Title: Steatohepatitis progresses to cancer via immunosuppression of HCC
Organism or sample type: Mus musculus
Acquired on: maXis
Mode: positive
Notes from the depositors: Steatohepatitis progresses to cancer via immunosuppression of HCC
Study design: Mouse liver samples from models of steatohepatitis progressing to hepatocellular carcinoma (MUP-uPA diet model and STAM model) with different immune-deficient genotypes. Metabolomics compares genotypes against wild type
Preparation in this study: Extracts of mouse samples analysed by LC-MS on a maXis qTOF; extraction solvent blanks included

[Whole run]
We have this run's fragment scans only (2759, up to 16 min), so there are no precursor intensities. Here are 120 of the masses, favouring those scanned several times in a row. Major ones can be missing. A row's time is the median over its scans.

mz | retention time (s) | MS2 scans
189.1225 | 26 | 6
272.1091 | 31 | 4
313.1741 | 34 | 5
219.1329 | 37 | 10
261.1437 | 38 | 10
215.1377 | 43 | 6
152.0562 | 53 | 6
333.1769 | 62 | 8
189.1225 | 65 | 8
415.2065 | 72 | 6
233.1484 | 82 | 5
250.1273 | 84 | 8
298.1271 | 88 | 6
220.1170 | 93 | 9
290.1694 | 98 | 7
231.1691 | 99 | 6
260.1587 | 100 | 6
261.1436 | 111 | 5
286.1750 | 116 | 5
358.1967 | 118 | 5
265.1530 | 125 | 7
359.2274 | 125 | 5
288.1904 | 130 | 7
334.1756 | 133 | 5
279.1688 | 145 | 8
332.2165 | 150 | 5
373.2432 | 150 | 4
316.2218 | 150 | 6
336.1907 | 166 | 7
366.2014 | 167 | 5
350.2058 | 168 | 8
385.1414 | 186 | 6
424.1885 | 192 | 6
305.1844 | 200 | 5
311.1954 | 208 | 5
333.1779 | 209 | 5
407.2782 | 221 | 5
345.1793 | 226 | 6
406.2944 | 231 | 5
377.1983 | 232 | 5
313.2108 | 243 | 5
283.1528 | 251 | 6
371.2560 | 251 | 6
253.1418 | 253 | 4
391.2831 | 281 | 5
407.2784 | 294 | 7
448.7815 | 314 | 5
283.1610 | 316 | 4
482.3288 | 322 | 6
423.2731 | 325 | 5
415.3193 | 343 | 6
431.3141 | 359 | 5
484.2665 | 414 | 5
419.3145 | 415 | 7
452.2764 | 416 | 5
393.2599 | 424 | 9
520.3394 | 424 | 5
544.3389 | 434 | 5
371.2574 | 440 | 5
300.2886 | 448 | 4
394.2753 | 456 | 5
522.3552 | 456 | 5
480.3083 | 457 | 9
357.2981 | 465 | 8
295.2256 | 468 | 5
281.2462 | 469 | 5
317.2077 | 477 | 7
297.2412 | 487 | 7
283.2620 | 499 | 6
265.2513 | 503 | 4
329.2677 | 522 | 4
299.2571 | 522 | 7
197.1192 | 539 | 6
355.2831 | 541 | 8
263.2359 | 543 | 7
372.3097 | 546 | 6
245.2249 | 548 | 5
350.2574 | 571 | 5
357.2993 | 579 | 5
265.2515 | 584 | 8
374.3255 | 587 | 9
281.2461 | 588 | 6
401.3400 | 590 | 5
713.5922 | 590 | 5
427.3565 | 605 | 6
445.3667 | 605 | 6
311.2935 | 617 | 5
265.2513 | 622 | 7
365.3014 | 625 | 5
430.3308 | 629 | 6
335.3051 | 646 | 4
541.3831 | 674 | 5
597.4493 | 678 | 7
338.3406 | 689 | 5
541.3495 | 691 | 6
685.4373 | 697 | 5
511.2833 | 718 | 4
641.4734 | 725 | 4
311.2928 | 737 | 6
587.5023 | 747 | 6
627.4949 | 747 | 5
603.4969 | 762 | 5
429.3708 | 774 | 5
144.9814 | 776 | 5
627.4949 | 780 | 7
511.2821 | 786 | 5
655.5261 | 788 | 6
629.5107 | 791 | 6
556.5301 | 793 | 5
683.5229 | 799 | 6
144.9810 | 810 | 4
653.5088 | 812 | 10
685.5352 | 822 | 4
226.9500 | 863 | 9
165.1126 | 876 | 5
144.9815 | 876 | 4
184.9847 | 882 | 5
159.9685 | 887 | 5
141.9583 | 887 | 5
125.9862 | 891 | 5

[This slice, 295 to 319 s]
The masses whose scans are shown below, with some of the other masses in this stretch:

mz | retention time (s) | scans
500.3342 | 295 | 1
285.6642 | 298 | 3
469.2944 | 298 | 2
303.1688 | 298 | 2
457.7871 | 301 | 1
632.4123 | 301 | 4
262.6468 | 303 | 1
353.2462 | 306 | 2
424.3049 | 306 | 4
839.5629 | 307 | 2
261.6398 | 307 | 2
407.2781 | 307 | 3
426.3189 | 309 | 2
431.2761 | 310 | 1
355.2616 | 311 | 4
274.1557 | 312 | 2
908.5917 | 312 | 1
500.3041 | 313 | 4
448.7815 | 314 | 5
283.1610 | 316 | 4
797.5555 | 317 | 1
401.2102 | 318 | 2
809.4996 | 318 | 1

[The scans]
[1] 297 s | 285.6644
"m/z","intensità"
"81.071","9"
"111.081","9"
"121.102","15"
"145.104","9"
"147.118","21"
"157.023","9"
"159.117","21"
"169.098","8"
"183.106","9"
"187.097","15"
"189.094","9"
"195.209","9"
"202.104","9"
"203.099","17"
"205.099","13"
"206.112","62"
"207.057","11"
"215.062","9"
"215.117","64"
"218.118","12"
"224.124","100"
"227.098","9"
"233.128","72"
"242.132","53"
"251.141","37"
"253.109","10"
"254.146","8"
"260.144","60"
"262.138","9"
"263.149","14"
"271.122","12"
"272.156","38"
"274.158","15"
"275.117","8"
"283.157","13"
Small ions: 81.071 C6H9+.

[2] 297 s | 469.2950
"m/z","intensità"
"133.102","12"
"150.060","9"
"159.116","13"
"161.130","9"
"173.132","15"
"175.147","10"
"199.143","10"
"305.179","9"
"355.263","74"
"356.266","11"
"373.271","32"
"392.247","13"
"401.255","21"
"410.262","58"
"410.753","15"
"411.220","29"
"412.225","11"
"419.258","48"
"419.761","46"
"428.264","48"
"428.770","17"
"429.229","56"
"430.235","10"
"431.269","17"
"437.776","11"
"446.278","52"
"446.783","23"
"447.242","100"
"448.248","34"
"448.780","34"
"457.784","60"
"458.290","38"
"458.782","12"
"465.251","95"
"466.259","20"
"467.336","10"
Small ions: 173.132 C13H17+.

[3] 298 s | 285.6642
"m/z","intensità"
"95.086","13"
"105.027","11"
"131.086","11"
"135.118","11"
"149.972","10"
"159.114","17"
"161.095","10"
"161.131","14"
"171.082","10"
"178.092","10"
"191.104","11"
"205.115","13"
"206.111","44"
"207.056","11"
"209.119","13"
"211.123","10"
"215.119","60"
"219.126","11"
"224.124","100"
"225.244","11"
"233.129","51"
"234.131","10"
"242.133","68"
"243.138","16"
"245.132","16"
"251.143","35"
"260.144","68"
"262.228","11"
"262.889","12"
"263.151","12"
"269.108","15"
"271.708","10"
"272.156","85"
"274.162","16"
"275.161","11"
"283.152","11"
No annotation.

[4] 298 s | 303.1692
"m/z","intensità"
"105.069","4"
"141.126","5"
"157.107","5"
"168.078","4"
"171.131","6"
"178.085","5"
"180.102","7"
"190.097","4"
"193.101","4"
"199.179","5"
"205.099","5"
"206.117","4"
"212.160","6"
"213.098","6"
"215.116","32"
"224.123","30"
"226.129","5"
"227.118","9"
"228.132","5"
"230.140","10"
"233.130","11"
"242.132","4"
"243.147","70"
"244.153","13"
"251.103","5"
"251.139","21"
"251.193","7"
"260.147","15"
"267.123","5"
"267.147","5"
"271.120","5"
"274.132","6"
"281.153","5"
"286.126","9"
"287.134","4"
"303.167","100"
Likely formula C17H22N2O3 ([M+H]+, ion C17H23N2O3+). A better scan would help confirm this.
Annotated peaks:
- m/z 105.069 C8H9+
- m/z 141.126 C9H17O+
- m/z 178.085 C10H12NO2+
- m/z 180.102 C10H14NO2+
- m/z 193.101 C15H13+
- m/z 205.099 C16H13+
- m/z 206.117 C12H16NO2+ (loss of C5H7NO)
- m/z 215.116 C13H15N2O+ (loss of C4H8O2)
- m/z 227.118 C14H15N2O+ (loss of C3H8O2)
- m/z 243.147 C15H19N2O+ (loss of C2H4O2)
- m/z 251.139 C13H19N2O3+ (loss of C4H4)
- m/z 267.147 C17H19N2O+ (loss of 2 H2O)
- m/z 303.167 precursor

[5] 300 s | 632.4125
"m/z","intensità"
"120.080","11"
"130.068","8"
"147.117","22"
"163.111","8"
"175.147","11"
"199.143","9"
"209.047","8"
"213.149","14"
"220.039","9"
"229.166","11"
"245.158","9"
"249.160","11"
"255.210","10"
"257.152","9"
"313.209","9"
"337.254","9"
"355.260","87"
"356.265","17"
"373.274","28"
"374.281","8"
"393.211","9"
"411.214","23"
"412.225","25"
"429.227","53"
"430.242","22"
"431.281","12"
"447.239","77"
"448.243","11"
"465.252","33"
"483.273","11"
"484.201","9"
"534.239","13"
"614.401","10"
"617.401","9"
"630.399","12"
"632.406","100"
Losses from the precursor: H2O to 614.401. Small ions: 147.117 C11H15+.

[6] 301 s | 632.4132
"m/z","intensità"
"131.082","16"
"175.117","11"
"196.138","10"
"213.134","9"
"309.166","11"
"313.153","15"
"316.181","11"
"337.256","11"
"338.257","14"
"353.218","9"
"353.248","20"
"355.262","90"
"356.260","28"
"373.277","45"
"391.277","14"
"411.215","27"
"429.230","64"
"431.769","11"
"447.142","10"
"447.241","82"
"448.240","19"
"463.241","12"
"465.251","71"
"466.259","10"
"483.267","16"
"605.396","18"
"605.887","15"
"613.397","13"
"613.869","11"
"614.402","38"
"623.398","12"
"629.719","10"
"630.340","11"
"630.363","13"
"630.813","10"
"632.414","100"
Tentative composition C36H58NO8+. A better scan would help confirm this.
Annotated peaks:
- m/z 309.166 C17H25O5+
- m/z 337.256 C17H37O6+
- m/z 353.218 C16H33O8+
- m/z 353.248 C24H33O2+
- m/z 355.262 C24H35O2+
- m/z 356.260 C23H34NO2+
- m/z 429.230 C25H33O6+
- m/z 465.251 C25H37O8+
- m/z 614.402 C36H56NO7+ (loss of H2O)
- m/z 632.414 precursor

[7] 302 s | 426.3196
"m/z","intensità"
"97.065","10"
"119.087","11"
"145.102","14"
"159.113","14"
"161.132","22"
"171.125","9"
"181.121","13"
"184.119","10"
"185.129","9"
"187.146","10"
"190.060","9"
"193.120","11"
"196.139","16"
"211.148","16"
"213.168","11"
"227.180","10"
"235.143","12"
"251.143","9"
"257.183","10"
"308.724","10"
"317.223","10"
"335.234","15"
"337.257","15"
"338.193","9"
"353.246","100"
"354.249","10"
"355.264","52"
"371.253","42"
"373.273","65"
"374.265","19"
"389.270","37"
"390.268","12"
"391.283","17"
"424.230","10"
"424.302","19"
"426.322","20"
Tentative composition C24H44NO5+. Some main peaks are unassigned, so the spectrum may be mixed.

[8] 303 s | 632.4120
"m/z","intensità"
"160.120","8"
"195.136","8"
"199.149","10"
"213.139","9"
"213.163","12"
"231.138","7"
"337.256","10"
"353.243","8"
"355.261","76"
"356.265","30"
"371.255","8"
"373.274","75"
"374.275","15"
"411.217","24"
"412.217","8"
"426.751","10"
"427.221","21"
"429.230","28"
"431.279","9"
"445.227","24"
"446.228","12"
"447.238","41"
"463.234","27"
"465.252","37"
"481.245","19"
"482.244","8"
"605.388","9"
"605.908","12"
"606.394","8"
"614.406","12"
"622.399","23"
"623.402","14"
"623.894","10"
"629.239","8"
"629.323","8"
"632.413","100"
Tentative composition C36H58NO8+. A better scan would help confirm this.
Annotated peaks:
- m/z 195.136 C12H19O2+
- m/z 199.149 C15H19+
- m/z 213.163 C16H21+
- m/z 231.138 C15H19O2+
- m/z 337.256 C17H37O6+
- m/z 355.261 C24H35O2+
- m/z 371.255 C24H35O3+
- m/z 373.274 C24H37O3+
- m/z 431.279 C26H39O5+
- m/z 447.238 C25H35O7+
- m/z 463.234 C25H35O8+
- m/z 606.394 C34H56NO8+ (loss of C2H2)
- m/z 614.406 C36H56NO7+ (loss of H2O)
- m/z 632.413 precursor

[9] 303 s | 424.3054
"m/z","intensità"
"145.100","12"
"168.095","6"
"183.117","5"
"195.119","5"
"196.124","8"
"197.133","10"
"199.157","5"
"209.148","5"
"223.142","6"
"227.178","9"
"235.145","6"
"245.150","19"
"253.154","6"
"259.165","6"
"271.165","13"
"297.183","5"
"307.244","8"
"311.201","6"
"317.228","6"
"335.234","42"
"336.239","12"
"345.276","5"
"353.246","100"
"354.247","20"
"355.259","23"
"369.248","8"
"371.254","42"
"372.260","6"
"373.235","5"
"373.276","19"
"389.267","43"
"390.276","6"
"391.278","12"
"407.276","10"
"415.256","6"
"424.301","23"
[M+NH4]+ of C24H38O5; probably 3-alpha-7-beta-12-keto, CC(CCC(=O)O)C1CCC2C3C(O)CC4CC(O)CCC4(C)C3CC(=O)C12C or a near isomer. Class: Steroids and steroid derivatives.
Chance of each structure for C24H38O5 [M+NH4]+:
- 47% 3-alpha-7-beta-12-keto, CC(CCC(=O)O)C1CCC2C3C(O)CC4CC(O)CCC4(C)C3CC(=O)C12C
- 3% 3alpha,12beta-Dihydroxy-11-oxo-5beta-cholan-24-oic Acid, CC(CCC(=O)O)C1CCC2C3CCC4CC(O)CCC4(C)C3C(=O)C(O)C12C
- 50% none of these
Annotated peaks:
- m/z 145.100 C11H13+
- m/z 183.117 C14H15+
- m/z 197.133 C15H17+
- m/z 227.178 C17H23+
- m/z 307.244 C16H35O5+
- m/z 311.201 C21H27O2+
- m/z 335.234 C24H31O+
- m/z 345.276 C23H37O2+ (loss of CH5NO3)
- m/z 353.246 C24H33O2+
- m/z 371.254 C24H35O3+ (loss of 2 H2O + NH3)
- m/z 389.267 C24H37O4+ (loss of H2O + NH3)
- m/z 407.276 C24H39O5+ (loss of NH3)
- m/z 424.301 precursor

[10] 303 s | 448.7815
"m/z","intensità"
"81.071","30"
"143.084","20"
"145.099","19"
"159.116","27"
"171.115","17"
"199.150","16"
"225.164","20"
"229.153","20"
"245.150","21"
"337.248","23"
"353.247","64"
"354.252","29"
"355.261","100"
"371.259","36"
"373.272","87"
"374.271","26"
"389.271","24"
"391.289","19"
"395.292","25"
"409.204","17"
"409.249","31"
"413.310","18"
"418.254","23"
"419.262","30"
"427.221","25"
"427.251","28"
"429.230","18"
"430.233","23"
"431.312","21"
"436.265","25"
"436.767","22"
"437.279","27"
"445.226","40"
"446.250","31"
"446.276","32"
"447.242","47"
Small ions: 81.071 C6H9+.

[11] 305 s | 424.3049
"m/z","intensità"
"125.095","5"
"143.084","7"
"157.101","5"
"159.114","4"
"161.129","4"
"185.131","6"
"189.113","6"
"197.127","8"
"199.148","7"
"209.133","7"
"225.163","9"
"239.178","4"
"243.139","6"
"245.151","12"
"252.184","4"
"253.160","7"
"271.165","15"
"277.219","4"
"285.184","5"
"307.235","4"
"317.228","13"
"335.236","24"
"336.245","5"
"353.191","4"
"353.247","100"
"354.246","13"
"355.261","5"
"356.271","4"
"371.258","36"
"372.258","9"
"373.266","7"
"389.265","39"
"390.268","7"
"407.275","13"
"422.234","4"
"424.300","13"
[M+NH4]+ of C24H38O5; best candidate, uncertain: 7-Ketodeoxycholic acid, CC(CCC(=O)O)C1CCC2C3C(=O)CC4CC(O)CCC4(C)C3CC(O)C12C. Class: Steroids and steroid derivatives.
Chance of each structure for C24H38O5 [M+NH4]+:
- 64% 7-Ketodeoxycholic acid, CC(CCC(=O)O)C1CCC2C3C(=O)CC4CC(O)CCC4(C)C3CC(O)C12C
- 36% none of these
Annotated peaks:
- m/z 125.095 C8H13O+
- m/z 143.084 C11H11+
- m/z 157.101 C12H13+
- m/z 185.131 C14H17+
- m/z 189.113 C9H17O4+
- m/z 199.148 C15H19+
- m/z 209.133 C16H17+
- m/z 225.163 C17H21+
- m/z 335.236 C24H31O+
- m/z 353.247 C24H33O2+
- m/z 371.258 C24H35O3+ (loss of 2 H2O + NH3)
- m/z 389.265 C24H37O4+ (loss of H2O + NH3)
- m/z 407.275 C24H39O5+ (loss of NH3)
- m/z 424.300 precursor

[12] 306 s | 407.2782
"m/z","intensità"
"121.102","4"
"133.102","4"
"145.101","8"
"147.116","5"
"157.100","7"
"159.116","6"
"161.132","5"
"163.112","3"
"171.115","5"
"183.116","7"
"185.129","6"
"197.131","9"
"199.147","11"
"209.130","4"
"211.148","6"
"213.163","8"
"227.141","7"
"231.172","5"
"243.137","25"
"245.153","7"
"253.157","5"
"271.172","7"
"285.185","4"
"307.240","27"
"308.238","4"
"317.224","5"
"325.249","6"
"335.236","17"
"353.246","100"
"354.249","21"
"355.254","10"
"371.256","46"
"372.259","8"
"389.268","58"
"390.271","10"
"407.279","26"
Elutes with scan 9, and the two masses fit one molecule, C24H38O5, as [M+NH4]+ there and [M+H]+ here. Tentative: 3-alpha-7-beta-12-keto (C24H38O5, [M+H]+), CC(CCC(=O)O)C1CCC2C3C(O)CC4CC(O)CCC4(C)C3CC(=O)C12C, or a close isomer. Class: Lipids and lipid-like molecules / Steroids and steroid derivatives.
Annotated peaks:
- m/z 121.102 C9H13+
- m/z 133.102 C10H13+
- m/z 145.101 C11H13+
- m/z 147.116 C11H15+
- m/z 157.100 C12H13+
- m/z 159.116 C12H15+
- m/z 161.132 C12H17+
- m/z 163.112 C11H15O+
- m/z 171.115 C13H15+
- m/z 183.116 C14H15+
- m/z 197.131 C15H17+
- m/z 199.147 C15H19+
- m/z 211.148 C16H19+
- m/z 213.163 C16H21+
- m/z 231.172 C16H23O+
- m/z 245.153 C16H21O2+
- m/z 307.240 C23H31+
- m/z 317.224 C24H29+
- m/z 325.249 C23H33O+
- m/z 335.236 C24H31O+
- m/z 353.246 C24H33O2+ (loss of 3 H2O)
- m/z 371.256 C24H35O3+ (loss of 2 H2O)
- m/z 389.268 C24H37O4+ (loss of H2O)
- m/z 407.279 precursor

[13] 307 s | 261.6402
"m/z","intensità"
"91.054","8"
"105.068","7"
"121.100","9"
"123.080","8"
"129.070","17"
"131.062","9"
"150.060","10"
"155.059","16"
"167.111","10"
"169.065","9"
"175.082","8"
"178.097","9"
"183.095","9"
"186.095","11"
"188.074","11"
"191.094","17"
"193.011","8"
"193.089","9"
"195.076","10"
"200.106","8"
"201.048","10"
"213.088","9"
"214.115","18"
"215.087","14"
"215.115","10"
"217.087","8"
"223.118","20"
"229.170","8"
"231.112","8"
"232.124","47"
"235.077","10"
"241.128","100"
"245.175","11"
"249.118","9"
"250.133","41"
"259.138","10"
Unknown.

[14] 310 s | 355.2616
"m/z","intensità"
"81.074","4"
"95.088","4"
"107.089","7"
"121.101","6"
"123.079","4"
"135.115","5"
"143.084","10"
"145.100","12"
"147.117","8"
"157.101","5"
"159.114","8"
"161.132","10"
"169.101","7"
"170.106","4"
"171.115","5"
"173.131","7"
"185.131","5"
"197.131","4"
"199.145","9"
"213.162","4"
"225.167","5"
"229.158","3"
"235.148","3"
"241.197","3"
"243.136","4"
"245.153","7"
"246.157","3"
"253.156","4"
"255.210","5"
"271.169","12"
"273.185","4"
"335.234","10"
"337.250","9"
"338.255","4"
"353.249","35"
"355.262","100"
Ion formula C24H35O2+; adduct and structure open. Class: Steroids and steroid derivatives.
Annotated peaks:
- m/z 121.101 C9H13+
- m/z 135.115 C10H15+
- m/z 143.084 C11H11+
- m/z 145.100 C11H13+
- m/z 147.117 C11H15+
- m/z 157.101 C12H13+
- m/z 161.132 C12H17+
- m/z 169.101 C13H13+
- m/z 171.115 C13H15+
- m/z 173.131 C13H17+
- m/z 185.131 C14H17+
- m/z 197.131 C15H17+
- m/z 213.162 C16H21+
- m/z 229.158 C16H21O+
- m/z 243.136 C16H19O2+
- m/z 245.153 C16H21O2+
- m/z 253.156 C18H21O+
- m/z 255.210 C19H27+
- m/z 271.169 C18H23O2+ (loss of C6H12)
- m/z 273.185 C18H25O2+ (loss of C6H10)
- m/z 337.250 C24H33O+ (loss of H2O)
- m/z 355.262 precursor

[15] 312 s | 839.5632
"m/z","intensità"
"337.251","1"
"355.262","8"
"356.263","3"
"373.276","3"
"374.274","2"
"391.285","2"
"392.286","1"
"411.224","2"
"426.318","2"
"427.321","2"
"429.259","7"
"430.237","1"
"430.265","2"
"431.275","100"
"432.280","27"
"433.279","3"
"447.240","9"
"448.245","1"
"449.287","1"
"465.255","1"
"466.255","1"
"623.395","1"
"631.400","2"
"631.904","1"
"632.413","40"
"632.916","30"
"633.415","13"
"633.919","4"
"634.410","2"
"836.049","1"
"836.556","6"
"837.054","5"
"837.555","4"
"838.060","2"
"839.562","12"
Ion formula C48H80NaO10+; adduct and structure open.

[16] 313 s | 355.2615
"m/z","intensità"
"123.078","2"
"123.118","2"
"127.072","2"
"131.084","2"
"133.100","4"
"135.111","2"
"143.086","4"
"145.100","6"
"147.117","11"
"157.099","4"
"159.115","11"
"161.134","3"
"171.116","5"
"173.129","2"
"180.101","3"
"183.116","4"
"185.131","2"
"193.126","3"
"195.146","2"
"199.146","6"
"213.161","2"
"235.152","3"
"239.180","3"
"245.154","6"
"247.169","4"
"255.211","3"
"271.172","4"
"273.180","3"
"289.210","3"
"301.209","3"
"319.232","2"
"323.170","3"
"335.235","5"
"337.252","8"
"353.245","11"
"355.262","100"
Ion formula C24H35O2+; adduct and structure open.
Annotated peaks:
- m/z 123.118 C9H15+
- m/z 131.084 C10H11+
- m/z 133.100 C10H13+
- m/z 143.086 C11H11+
- m/z 145.100 C11H13+
- m/z 147.117 C11H15+
- m/z 159.115 C12H15+
- m/z 171.116 C13H15+
- m/z 183.116 C14H15+
- m/z 185.131 C14H17+
- m/z 239.180 C18H23+
- m/z 245.154 C16H21O2+
- m/z 247.169 C16H23O2+
- m/z 255.211 C19H27+
- m/z 337.252 C24H33O+ (loss of H2O)
- m/z 355.262 precursor

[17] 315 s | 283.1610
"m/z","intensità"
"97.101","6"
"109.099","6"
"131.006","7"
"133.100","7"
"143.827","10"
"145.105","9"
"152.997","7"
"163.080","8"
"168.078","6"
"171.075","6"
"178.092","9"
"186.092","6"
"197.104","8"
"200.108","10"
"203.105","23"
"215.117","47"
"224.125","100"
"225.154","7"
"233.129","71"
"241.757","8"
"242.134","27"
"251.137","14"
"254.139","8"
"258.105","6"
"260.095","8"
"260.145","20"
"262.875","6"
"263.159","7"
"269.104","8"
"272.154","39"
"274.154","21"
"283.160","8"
Tentative composition C12H24N2NaO4+. A better scan would help confirm this.

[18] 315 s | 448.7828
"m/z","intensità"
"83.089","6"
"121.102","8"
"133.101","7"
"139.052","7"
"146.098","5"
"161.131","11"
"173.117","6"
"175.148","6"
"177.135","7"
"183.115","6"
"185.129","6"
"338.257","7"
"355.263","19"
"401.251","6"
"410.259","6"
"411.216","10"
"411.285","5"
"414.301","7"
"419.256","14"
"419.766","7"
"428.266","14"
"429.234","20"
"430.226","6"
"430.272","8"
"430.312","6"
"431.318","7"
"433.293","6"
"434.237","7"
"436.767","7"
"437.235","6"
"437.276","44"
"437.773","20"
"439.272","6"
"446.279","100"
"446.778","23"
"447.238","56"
Small ions: 133.101 C10H13+, 121.102 C9H13+.

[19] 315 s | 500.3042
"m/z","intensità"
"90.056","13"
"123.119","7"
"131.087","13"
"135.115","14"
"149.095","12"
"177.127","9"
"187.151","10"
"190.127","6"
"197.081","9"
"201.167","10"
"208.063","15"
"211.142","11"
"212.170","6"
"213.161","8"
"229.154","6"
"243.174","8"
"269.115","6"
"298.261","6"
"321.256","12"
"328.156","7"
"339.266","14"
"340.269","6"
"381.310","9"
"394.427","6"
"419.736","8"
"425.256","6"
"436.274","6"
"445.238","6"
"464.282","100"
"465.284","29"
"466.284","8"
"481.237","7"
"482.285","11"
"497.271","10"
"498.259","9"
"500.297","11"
[M+H]+ of C26H45NO6S; a weak lead is Taurodeoxycholic acid, CC(CCC(=O)NCCS(=O)(=O)O)C1CCC2C3CCC4CC(O)CCC4(C)C3CC(O)C12C or something close to it. Class: Steroids and steroid derivatives.
Chance of each structure for C26H45NO6S [M+H]+:
- 35% Taurodeoxycholic acid, CC(CCC(=O)NCCS(=O)(=O)O)C1CCC2C3CCC4CC(O)CCC4(C)C3CC(O)C12C
- 9% CC(CCC(=O)NCCS(=O)(=O)O)C1CCC2C1C(C)CC1C2C(O)CC2CC(O)CCC21C
- 5% CC(CCC(=O)NCCS(=O)(=O)O)C1CCC2C3C(O)CC4C(O)CCCC4(C)C3CCC12C
- 51% none of these
Annotated peaks:
- m/z 90.056 C3H8NO2+
- m/z 131.087 C7H15S+
- m/z 135.115 C10H15+
- m/z 149.095 C10H13O+
- m/z 177.127 C12H17O+
- m/z 187.151 C11H23S+
- m/z 190.127 C9H20NOS+
- m/z 197.081 C10H13O4+
- m/z 201.167 C12H25S+
- m/z 208.063 C7H14NO4S+
- m/z 213.161 C16H21+
- m/z 243.174 C17H23O+
- m/z 269.115 C17H17O3+
- m/z 321.256 C24H33+
- m/z 328.156 C16H26NO4S+
- m/z 339.266 C24H35O+
- m/z 436.274 C21H42NO6S+ (loss of C5H4)
- m/z 464.282 C26H42NO4S+ (loss of 2 H2O)
- m/z 500.297 precursor

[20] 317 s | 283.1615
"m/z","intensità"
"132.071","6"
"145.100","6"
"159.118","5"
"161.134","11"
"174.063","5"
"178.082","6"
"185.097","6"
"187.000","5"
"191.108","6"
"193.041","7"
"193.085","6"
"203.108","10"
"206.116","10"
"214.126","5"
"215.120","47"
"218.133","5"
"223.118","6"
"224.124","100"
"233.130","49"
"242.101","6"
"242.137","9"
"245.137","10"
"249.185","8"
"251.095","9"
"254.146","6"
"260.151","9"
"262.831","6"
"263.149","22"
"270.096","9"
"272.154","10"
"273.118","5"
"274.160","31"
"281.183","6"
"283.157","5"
Tentative composition C12H24N2NaO4+. A better scan would help confirm this. Some main peaks are unassigned, so the spectrum may be mixed.

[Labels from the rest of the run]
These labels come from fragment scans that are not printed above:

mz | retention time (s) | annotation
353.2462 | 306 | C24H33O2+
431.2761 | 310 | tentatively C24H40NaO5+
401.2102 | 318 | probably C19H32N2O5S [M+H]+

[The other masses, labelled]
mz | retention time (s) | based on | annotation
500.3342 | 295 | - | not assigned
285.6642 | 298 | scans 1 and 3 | not assigned
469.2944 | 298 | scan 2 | not assigned
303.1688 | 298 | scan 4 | probably C17H22N2O3 [M+H]+
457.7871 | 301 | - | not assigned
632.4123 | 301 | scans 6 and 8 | tentatively C36H58NO8+
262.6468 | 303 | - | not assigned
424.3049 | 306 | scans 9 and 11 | likely 3-alpha-7-beta-12-keto or an isomer, C24H38O5 [M+NH4]+
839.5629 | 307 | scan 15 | probably C48H80NaO10+
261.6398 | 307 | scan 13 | not assigned
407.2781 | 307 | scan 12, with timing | probably [M+H]+ of the molecule that gives 424.3049 (likely 3-alpha-7-beta-12-keto or an isomer)
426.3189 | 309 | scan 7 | tentatively C24H44NO5+ (the spectrum may be mixed)
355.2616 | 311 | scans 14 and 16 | C24H35O2+
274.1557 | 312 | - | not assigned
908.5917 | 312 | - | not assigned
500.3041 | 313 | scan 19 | tentatively Taurodeoxycholic acid or an isomer, C26H45NO6S [M+H]+
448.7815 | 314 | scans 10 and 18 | not assigned
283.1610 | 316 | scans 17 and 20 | tentatively C12H24N2NaO4+
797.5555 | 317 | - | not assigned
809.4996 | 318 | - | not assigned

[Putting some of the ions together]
- At 306 s, 2 masses probably come from one molecule, likely 3-alpha-7-beta-12-keto or an isomer (C24H38O5): 424.3049 [M+NH4]+ and 407.2781 [M+H]+.